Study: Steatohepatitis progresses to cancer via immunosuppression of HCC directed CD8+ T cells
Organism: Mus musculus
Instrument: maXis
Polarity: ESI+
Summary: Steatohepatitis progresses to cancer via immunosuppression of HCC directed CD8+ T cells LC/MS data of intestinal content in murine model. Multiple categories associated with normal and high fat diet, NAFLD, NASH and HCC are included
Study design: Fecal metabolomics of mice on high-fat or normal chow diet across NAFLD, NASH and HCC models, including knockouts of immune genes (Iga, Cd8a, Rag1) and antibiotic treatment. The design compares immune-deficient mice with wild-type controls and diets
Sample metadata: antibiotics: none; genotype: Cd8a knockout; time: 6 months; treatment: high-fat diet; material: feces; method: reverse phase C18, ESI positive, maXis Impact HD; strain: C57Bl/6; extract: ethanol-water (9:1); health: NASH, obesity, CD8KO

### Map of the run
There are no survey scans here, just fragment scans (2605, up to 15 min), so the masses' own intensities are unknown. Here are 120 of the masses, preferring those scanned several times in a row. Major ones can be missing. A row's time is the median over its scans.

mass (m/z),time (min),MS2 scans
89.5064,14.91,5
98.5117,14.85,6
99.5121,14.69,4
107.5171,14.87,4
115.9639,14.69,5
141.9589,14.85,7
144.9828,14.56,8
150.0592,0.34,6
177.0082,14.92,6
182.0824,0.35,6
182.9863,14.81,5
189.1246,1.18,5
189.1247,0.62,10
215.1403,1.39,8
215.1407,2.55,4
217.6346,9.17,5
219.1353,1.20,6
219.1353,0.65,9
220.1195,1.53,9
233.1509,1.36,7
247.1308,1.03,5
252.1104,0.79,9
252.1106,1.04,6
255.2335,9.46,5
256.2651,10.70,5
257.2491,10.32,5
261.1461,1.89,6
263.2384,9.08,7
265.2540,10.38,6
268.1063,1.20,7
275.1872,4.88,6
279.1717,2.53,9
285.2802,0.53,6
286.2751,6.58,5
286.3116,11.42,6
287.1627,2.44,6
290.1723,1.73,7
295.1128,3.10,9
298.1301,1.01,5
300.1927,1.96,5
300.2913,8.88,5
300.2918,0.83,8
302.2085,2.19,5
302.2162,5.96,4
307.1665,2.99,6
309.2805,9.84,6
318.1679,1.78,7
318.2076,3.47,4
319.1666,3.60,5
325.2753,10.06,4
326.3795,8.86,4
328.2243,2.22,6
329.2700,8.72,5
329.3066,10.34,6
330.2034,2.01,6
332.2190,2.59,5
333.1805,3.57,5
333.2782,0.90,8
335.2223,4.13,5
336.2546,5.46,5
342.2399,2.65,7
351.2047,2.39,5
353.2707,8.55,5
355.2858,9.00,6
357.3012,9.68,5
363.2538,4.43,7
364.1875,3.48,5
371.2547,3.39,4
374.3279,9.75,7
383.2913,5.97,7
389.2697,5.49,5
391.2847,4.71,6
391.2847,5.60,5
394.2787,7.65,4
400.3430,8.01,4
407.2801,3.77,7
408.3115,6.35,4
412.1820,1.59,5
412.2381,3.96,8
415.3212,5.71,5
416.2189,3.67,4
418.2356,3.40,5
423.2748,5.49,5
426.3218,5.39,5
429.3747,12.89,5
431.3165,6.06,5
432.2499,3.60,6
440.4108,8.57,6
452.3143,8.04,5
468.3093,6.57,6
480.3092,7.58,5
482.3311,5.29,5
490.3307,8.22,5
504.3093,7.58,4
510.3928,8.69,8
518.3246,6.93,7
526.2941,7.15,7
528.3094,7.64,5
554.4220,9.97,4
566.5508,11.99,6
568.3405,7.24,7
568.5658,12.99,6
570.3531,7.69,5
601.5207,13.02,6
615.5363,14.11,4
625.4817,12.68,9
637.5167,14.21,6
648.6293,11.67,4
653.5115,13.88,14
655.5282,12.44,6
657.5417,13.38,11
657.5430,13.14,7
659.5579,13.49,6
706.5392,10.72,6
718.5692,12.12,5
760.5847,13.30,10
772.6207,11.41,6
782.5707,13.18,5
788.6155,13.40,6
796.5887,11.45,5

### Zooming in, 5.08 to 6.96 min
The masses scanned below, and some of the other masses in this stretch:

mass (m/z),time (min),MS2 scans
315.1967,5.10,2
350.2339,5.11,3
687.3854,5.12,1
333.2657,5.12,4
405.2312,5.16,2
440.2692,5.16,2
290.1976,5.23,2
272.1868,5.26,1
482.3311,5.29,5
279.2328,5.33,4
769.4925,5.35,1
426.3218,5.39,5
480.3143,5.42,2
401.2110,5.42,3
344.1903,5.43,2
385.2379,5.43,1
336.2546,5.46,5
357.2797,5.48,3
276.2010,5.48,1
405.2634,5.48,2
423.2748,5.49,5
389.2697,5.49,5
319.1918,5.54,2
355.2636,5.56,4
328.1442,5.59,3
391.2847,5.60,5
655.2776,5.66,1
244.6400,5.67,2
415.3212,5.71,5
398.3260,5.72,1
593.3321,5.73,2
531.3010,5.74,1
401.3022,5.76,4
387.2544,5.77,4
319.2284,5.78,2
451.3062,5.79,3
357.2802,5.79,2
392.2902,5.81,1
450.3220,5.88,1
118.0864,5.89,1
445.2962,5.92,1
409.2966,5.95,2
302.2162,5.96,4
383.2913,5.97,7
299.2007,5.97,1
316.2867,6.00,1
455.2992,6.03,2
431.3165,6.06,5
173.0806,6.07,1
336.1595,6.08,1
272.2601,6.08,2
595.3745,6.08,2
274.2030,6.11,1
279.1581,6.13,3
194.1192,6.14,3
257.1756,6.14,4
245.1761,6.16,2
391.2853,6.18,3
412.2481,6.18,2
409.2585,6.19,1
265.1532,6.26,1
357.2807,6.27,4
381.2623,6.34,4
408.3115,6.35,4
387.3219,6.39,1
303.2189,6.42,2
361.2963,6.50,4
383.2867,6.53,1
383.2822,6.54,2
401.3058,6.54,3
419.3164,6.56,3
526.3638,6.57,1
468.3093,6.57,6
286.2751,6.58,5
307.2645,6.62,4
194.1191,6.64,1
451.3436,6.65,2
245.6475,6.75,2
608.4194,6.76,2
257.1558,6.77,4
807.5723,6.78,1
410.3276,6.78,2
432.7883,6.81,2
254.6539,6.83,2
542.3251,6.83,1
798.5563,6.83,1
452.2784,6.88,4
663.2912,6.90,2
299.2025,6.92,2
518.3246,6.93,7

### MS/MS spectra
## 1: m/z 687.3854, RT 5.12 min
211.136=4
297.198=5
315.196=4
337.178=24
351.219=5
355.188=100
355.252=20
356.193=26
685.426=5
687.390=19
Ion formula C40H56NaO8+; adduct and structure open. A better scan would help confirm this. Estimated probability 0.90.
Peaks: m/z 351.219 C20H31O5+; m/z 687.390 precursor

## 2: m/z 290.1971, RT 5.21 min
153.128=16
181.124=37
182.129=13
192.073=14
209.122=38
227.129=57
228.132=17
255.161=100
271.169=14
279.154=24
Tentative composition C14H28NO5+. A better scan would help confirm this. Estimated probability 0.88.
Peaks: m/z 153.128 C10H17O+; m/z 181.124 C11H17O2+; m/z 227.129 C12H19O4+; m/z 255.161 C14H23O4+ (loss of H2O + NH3)

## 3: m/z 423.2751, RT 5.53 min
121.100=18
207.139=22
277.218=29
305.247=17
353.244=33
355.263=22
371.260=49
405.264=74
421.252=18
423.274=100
Tentative composition C24H39O6+.

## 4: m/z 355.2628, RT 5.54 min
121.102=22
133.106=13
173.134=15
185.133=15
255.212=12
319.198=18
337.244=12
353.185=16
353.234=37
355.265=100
Ion formula C24H35O2+; adduct and structure open. A better scan would help confirm this.

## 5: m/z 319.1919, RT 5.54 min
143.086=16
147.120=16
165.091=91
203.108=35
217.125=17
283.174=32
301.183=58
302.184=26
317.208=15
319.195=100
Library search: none. No formula scored well. Precursor loses H2O to 301.183. Fragments with one fitting formula: 143.086 C11H11+.

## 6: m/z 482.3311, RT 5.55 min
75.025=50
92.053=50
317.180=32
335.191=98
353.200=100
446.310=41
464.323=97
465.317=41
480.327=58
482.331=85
Tentatively CSCCNC(=O)CCC(C)C1CCC2C3C(O)C(O)C4CC(O)CCC4(C)C3CCC12C or a related isomer (C27H47NO4S, [M+H]+). Estimated probability 0.51. Likely class: Steroids and steroid derivatives.
Structure candidates for C27H47NO4S [M+H]+, most likely first: CSCCNC(=O)CCC(C)C1CCC2C3C(O)C(O)C4CC(O)CCC4(C)C3CCC12C (0.38); CSCCNC1CCC2(C)C(C1)CC(O)C1C2CC(O)C2(C)C(C(C)CCC(=O)O)CCC12 (0.15); CSCCNC(=O)CCC(C)C1CCC2C3C(O)CC4CC(O)CCC4(C)C3CC(O)C12C (0.03); none of these (0.44)
Peaks: m/z 75.025 C3H7S+; m/z 92.053 C3H10NS+; m/z 317.180 C16H29O4S+; m/z 446.310 C27H44NO2S+ (loss of 2 H2O); m/z 464.323 C27H46NO3S+ (loss of H2O); m/z 482.331 precursor

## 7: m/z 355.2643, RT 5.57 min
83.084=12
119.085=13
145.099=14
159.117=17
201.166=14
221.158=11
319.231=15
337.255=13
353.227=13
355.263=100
Tentative composition C24H35O2+.

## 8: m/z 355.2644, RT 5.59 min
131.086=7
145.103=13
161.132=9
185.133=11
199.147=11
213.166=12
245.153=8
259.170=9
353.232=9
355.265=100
Tentative composition C24H35O2+. May be an in-source fragment. Estimated probability 0.89.
Peaks: m/z 131.086 C10H11+; m/z 161.132 C12H17+; m/z 185.133 C14H17+; m/z 199.147 C15H19+; m/z 213.166 C16H21+; m/z 245.153 C16H21O2+; m/z 259.170 C17H23O2+ (loss of C7H12); m/z 355.265 precursor

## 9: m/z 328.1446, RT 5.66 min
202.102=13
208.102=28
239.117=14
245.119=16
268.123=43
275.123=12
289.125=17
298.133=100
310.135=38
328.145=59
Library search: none. Candidate ion formulas, none certain: C18H19FN3O2+ 0.80. Top candidate: [M+H]+ of C18H18FN3O2. Assuming C18H19FN3O2+: assigned ions: 310.135 C18H17FN3O+, 298.133 C17H17FN3O+, 268.123 C16H15FN3+, 239.117 C15H15N2O+, 202.102 C13H13FN+. Precursor loses H2O to 310.135, CH2O to 298.133, C2H4O2 to 268.123.

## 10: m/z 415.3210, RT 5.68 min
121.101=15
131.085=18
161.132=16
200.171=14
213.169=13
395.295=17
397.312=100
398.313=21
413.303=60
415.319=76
Ion formula C27H43O3+; adduct and structure open.

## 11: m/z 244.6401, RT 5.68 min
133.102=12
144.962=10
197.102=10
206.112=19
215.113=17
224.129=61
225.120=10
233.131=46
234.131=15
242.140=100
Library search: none. No formula scored well.

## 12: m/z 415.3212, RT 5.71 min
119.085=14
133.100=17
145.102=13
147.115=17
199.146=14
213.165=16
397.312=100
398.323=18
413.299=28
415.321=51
Ion formula C27H43O3+; adduct and structure open.

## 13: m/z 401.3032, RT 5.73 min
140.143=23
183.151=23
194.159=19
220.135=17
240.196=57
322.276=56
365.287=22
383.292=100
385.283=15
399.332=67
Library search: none. No formula scored well. Precursor loses H2O to 383.292. Fragments with one fitting formula: 140.143 C9H18N+.

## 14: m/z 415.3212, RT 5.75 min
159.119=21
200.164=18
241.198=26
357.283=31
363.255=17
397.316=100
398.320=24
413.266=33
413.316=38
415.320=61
Ion formula C27H43O3+; adduct and structure open. Much of the strong signal is not assigned to this ion.

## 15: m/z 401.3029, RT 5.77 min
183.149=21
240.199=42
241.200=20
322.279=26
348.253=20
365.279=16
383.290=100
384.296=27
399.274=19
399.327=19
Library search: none. No formula scored well. Precursor loses H2O to 383.290, 2 H2O to 365.279.

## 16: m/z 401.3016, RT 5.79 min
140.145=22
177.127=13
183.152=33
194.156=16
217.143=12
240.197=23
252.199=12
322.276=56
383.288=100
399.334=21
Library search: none. No formula scored well. Precursor loses H2O to 383.288. Fragments with one fitting formula: 140.145 C9H18N+.

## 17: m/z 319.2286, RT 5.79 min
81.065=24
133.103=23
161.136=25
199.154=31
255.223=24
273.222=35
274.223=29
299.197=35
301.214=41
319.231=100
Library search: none. No formula scored well. Precursor loses CH2O2 to 273.222.

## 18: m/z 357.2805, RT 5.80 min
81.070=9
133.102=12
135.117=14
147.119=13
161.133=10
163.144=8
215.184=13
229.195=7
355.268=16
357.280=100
Ion formula C24H37O2+; adduct and structure open.

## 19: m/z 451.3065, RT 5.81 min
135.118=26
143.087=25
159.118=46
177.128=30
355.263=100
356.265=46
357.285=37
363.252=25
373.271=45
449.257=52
Tentative composition C26H43O6+. Estimated probability 0.61.
Peaks: m/z 135.118 C10H15+; m/z 143.087 C11H11+; m/z 159.118 C12H15+; m/z 177.128 C12H17O+; m/z 355.263 C24H35O2+; m/z 363.252 C22H35O4+ (loss of C4H8O2); m/z 373.271 C24H37O3+ (loss of C2H6O3)

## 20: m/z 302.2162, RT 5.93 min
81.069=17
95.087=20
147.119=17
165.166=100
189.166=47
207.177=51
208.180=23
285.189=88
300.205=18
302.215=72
Tentative composition C16H32NO2S+. A better scan would help confirm this.

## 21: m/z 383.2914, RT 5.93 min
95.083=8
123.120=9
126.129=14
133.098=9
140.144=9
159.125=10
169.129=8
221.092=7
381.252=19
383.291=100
Tentative composition C21H39N2O4+. This ion alone may not settle the call. Estimated probability 0.53.
Peaks: m/z 126.129 C8H16N+; m/z 133.098 C5H13N2O2+; m/z 140.144 C9H18N+; m/z 383.291 precursor

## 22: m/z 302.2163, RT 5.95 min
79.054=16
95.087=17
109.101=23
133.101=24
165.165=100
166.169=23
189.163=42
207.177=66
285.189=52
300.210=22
Tentative composition C16H32NO2S+. A better scan would help confirm this. Estimated probability 0.75.
Peaks: m/z 79.054 C6H7+; m/z 109.101 C8H13+; m/z 133.101 C10H13+; m/z 165.165 C12H21+; m/z 189.163 C14H21+; m/z 207.177 C14H23O+; m/z 285.189 C16H29O2S+ (loss of NH3)

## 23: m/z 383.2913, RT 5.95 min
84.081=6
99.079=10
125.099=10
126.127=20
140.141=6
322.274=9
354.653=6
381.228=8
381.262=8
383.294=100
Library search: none. No formula scored well. Fragments with one fitting formula: 126.127 C8H16N+, 84.081 C5H10N+.

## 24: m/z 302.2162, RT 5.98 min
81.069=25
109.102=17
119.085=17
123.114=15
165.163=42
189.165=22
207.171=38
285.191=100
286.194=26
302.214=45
Tentative composition C16H32NO2S+. A better scan would help confirm this. Estimated probability 0.79.
Peaks: m/z 81.069 C6H9+; m/z 109.102 C8H13+; m/z 119.085 C9H11+; m/z 165.163 C12H21+; m/z 189.165 C14H21+; m/z 285.191 C16H29O2S+ (loss of NH3); m/z 302.214 precursor

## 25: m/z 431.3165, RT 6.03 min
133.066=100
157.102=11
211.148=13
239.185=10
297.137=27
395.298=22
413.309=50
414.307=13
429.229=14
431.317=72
Tentative composition C27H43O4+. Estimated probability 0.86.
Peaks: m/z 133.066 C9H9O+; m/z 157.102 C12H13+; m/z 211.148 C16H19+; m/z 395.298 C27H39O2+ (loss of 2 H2O); m/z 413.309 C27H41O3+ (loss of H2O); m/z 431.317 precursor

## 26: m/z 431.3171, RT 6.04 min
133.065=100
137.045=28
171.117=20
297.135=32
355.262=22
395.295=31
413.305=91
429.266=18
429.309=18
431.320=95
Tentative composition C27H43O4+. Estimated probability 0.83.
Peaks: m/z 133.065 C9H9O+; m/z 171.117 C13H15+; m/z 355.262 C24H35O2+ (loss of C3H8O2); m/z 395.295 C27H39O2+ (loss of 2 H2O); m/z 413.305 C27H41O3+ (loss of H2O); m/z 431.320 precursor

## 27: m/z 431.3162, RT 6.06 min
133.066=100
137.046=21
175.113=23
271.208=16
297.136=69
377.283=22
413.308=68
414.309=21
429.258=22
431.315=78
Tentative composition C27H43O4+. Estimated probability 0.83.
Peaks: m/z 133.066 C9H9O+; m/z 175.113 C12H15O+; m/z 271.208 C19H27O+; m/z 377.283 C27H37O+ (loss of 3 H2O); m/z 413.308 C27H41O3+ (loss of H2O); m/z 431.315 precursor

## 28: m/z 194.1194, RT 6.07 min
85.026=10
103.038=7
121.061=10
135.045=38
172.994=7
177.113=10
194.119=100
Ion formula C11H16NO2+; adduct and structure open. A better scan would help confirm this.

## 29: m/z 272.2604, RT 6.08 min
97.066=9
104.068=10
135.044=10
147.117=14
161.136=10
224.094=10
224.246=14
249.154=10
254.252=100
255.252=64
Ion formula C16H34NO2+; adduct and structure open. A better scan would help confirm this.

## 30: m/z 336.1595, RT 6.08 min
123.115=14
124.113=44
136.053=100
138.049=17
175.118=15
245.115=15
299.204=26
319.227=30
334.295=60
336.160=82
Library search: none. No formula scored well. Fragments with one fitting formula: 124.113 C8H14N+.

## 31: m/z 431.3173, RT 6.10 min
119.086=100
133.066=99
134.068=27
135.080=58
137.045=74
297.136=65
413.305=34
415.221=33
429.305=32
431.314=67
Tentative composition C27H43O4+.

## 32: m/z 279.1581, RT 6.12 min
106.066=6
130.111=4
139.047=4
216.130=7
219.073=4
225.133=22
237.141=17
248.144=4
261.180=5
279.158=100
Tentative composition C14H24NaO4+. A better scan would help confirm this.

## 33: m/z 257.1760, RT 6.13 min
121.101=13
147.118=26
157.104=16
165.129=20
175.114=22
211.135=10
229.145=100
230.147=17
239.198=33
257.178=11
Tentative composition C14H25O4+. This ion alone may not settle the call. Estimated probability 0.86.
Peaks: m/z 121.101 C9H13+; m/z 147.118 C11H15+; m/z 165.129 C11H17O+ (loss of C3H8O3); m/z 211.135 C12H19O3+ (loss of C2H6O); m/z 229.145 C12H21O4+ (loss of C2H4); m/z 257.178 precursor

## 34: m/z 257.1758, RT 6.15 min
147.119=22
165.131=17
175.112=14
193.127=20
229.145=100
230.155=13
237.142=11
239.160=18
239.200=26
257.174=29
Tentative composition C14H25O4+. Estimated probability 0.57.
Structure candidates for C14H24O4 [M+H]+, most likely first: ethyl 5-heptyl-2-oxooxolane-3-carboxylate, CCCCCCCC1CC(C(=O)OCC)C(=O)O1 (0.11); 7-ethoxycarbonyl-2-ethylnon-4-enoic acid, CCOC(=O)C(CC)CC=CCC(CC)C(=O)O (0.07); CCOC(=O)CC(C)CC12CC(C)CC(CO1)O2 (0.05); 3-ethoxycarbonyl-5-ethylnon-2-enoic acid, CCCCC(CC)CC(=CC(=O)O)C(=O)OCC (0.03); none of these (0.74)
Peaks: m/z 147.119 C11H15+; m/z 175.112 C12H15O+; m/z 229.145 C12H21O4+ (loss of C2H4); m/z 257.174 precursor

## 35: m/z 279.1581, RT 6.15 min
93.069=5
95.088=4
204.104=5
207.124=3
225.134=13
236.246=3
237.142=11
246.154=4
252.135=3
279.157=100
Tentative composition C14H24NaO4+. A better scan would help confirm this.

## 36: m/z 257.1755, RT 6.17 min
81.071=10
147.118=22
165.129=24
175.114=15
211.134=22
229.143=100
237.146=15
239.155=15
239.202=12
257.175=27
Tentative composition C14H25O4+. Estimated probability 0.57.
Peaks: m/z 81.071 C6H9+; m/z 147.118 C11H15+; m/z 165.129 C11H17O+ (loss of C3H8O3); m/z 211.134 C12H19O3+ (loss of C2H6O); m/z 229.143 C12H21O4+ (loss of C2H4); m/z 257.175 precursor

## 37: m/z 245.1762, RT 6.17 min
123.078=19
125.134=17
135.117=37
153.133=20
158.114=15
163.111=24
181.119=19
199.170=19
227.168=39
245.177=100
Tentative composition C13H25O4+. A better scan would help confirm this.

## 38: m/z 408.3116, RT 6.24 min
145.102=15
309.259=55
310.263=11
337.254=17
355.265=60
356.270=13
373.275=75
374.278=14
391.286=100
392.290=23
Tentatively 12-Ketolithocholic acid, CC(CCC(=O)O)C1CCC2C3CCC4CC(O)CCC4(C)C3CC(=O)C12C (C24H38O4, [M+NH4]+). Estimated probability 0.57.
Structure candidates for C24H38O4 [M+NH4]+, most likely first: 12-Ketolithocholic acid, CC(CCC(=O)O)C1CCC2C3CCC4CC(O)CCC4(C)C3CC(=O)C12C (0.57); 7beta-Hydroxy-12-oxo-5beta-cholan-24-oic Acid, CC(CCC(=O)O)C1CCC2C3C(O)CC4CCCCC4(C)C3CC(=O)C12C (0.07); 3a,7k-chenodeoxy-cholic-acid, CC(CCC(=O)O)C1CCC2C3C(=O)CC4CC(O)CCC4(C)C3CCC12C (0.06); none of these (0.30)
Peaks: m/z 145.102 C11H13+; m/z 309.259 C23H33+; m/z 337.254 C24H33O+; m/z 355.265 C24H35O2+ (loss of 2 H2O + NH3); m/z 373.275 C24H37O3+ (loss of H2O + NH3); m/z 391.286 C24H39O4+ (loss of NH3)

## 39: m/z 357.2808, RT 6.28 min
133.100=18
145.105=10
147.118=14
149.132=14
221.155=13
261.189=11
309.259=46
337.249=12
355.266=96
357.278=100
Ion formula C24H37O2+; adduct and structure open. A better scan would help confirm this.

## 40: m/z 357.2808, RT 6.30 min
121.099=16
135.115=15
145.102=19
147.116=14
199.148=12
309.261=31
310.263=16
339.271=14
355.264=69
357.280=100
Tentative composition C24H37O2+.

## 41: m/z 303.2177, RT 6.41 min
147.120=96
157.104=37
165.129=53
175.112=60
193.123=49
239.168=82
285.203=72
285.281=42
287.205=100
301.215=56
Tentative composition C16H31O5+. Much of the strong signal is not assigned to this ion.

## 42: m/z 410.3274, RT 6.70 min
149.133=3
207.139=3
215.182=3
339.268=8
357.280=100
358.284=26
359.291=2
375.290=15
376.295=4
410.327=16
Putatively Deoxycholic acid (C24H40O4, [M+NH4]+): CC(CCC(=O)O)C1CCC2C3CCC4CC(O)CCC4(C)C3CC(O)C12C. Class: Lipids and lipid-like molecules / Steroids and steroid derivatives.
Peaks: m/z 149.133 C11H17+; m/z 215.182 C16H23+; m/z 339.268 C24H35O+; m/z 357.280 C24H37O2+ (loss of 2 H2O + NH3); m/z 375.290 C24H39O3+ (loss of H2O + NH3); m/z 410.327 precursor

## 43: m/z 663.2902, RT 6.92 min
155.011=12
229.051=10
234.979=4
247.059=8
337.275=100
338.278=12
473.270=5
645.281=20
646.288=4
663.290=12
Formula C38H44FO7P ([M+H]+), rings plus double bonds: 17. No structure assigned.
Peaks: m/z 155.011 C3H8O5P+; m/z 645.281 C38H43FO6P+ (loss of H2O); m/z 663.290 precursor

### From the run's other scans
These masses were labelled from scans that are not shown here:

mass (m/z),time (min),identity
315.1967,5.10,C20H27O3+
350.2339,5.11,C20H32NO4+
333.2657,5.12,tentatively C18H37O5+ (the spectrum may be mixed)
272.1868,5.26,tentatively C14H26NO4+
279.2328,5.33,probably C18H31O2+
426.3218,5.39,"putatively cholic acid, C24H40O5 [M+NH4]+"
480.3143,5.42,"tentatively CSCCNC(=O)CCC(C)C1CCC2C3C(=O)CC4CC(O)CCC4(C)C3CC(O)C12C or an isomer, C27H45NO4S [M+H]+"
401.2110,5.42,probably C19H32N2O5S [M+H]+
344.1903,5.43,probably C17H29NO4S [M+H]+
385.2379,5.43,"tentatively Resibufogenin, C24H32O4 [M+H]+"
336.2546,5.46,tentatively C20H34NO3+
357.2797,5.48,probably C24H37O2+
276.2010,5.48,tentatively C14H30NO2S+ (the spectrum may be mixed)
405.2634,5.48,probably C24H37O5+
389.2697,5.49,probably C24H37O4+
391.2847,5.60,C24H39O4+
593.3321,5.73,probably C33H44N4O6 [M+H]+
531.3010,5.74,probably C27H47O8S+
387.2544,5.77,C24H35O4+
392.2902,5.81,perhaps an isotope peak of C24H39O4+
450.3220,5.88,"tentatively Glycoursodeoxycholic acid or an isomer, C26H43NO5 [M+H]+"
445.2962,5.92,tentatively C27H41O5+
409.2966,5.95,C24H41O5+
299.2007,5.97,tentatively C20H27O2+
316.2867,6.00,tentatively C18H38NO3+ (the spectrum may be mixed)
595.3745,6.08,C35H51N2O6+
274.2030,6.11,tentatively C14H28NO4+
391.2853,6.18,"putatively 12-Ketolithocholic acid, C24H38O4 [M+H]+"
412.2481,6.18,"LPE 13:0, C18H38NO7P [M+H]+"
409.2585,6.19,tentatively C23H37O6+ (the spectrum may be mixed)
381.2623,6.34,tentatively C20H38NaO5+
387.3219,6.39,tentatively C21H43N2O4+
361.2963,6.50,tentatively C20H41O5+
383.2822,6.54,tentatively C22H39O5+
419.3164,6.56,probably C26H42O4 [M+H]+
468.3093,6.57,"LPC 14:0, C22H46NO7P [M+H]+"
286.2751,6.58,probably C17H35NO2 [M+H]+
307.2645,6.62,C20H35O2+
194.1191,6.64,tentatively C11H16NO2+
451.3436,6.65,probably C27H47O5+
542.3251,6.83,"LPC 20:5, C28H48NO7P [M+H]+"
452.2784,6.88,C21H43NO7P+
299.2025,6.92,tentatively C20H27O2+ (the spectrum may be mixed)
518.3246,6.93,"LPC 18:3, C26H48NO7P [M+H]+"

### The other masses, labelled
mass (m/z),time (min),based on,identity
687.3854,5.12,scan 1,probably C40H56NaO8+
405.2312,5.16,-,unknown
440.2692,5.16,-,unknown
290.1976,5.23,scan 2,tentatively C14H28NO5+
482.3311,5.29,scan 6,"tentatively CSCCNC(=O)CCC(C)C1CCC2C3C(O)C(O)C4CC(O)CCC4(C)C3CCC12C or an isomer, C27H47NO4S [M+H]+"
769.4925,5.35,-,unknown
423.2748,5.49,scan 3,tentatively C24H39O6+
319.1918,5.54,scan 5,unknown
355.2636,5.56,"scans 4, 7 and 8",probably C24H35O2+
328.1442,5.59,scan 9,unknown
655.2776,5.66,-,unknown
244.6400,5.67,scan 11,unknown
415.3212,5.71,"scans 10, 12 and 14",probably C27H43O3+
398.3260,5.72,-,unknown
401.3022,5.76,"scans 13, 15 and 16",unknown
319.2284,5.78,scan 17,unknown
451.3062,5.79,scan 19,tentatively C26H43O6+
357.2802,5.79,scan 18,probably C24H37O2+
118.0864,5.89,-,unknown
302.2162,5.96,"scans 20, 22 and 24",tentatively C16H32NO2S+
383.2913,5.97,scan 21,tentatively C21H39N2O4+
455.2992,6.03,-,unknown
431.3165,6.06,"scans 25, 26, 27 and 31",tentatively C27H43O4+
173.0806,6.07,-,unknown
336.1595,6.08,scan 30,unknown
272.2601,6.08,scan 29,probably C16H34NO2+
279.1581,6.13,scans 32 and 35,tentatively C14H24NaO4+
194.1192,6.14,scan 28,probably C11H16NO2+
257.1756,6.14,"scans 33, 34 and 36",tentatively C14H25O4+
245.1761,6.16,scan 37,tentatively C13H25O4+
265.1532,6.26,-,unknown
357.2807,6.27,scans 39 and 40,probably C24H37O2+
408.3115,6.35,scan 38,"tentatively 12-Ketolithocholic acid, C24H38O4 [M+NH4]+"
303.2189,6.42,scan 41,tentatively C16H31O5+ (the spectrum may be mixed)
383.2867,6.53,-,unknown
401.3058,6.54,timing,probably [M+H-H2O]+ of the molecule that gives 419.3164 (C26H42O4)
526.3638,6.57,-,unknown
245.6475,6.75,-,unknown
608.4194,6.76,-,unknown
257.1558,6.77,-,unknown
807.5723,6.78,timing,probably [2M+Na]+ of the molecule that gives 410.3276 (putatively Deoxycholic acid)
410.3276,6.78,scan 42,"putatively Deoxycholic acid, C24H40O4 [M+NH4]+"
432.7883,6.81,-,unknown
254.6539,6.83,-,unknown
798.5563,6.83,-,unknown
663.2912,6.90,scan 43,probably C38H44FO7P [M+H]+

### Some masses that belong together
- At 6.56 min, 2 masses probably come from one molecule, C26H42O4: 419.3164 [M+H]+ and 401.3058 [M+H-H2O]+.
- At 6.78 min, 2 masses probably come from one molecule, putatively Deoxycholic acid (C24H40O4): 410.3276 [M+NH4]+ and 807.5723 [2M+Na]+.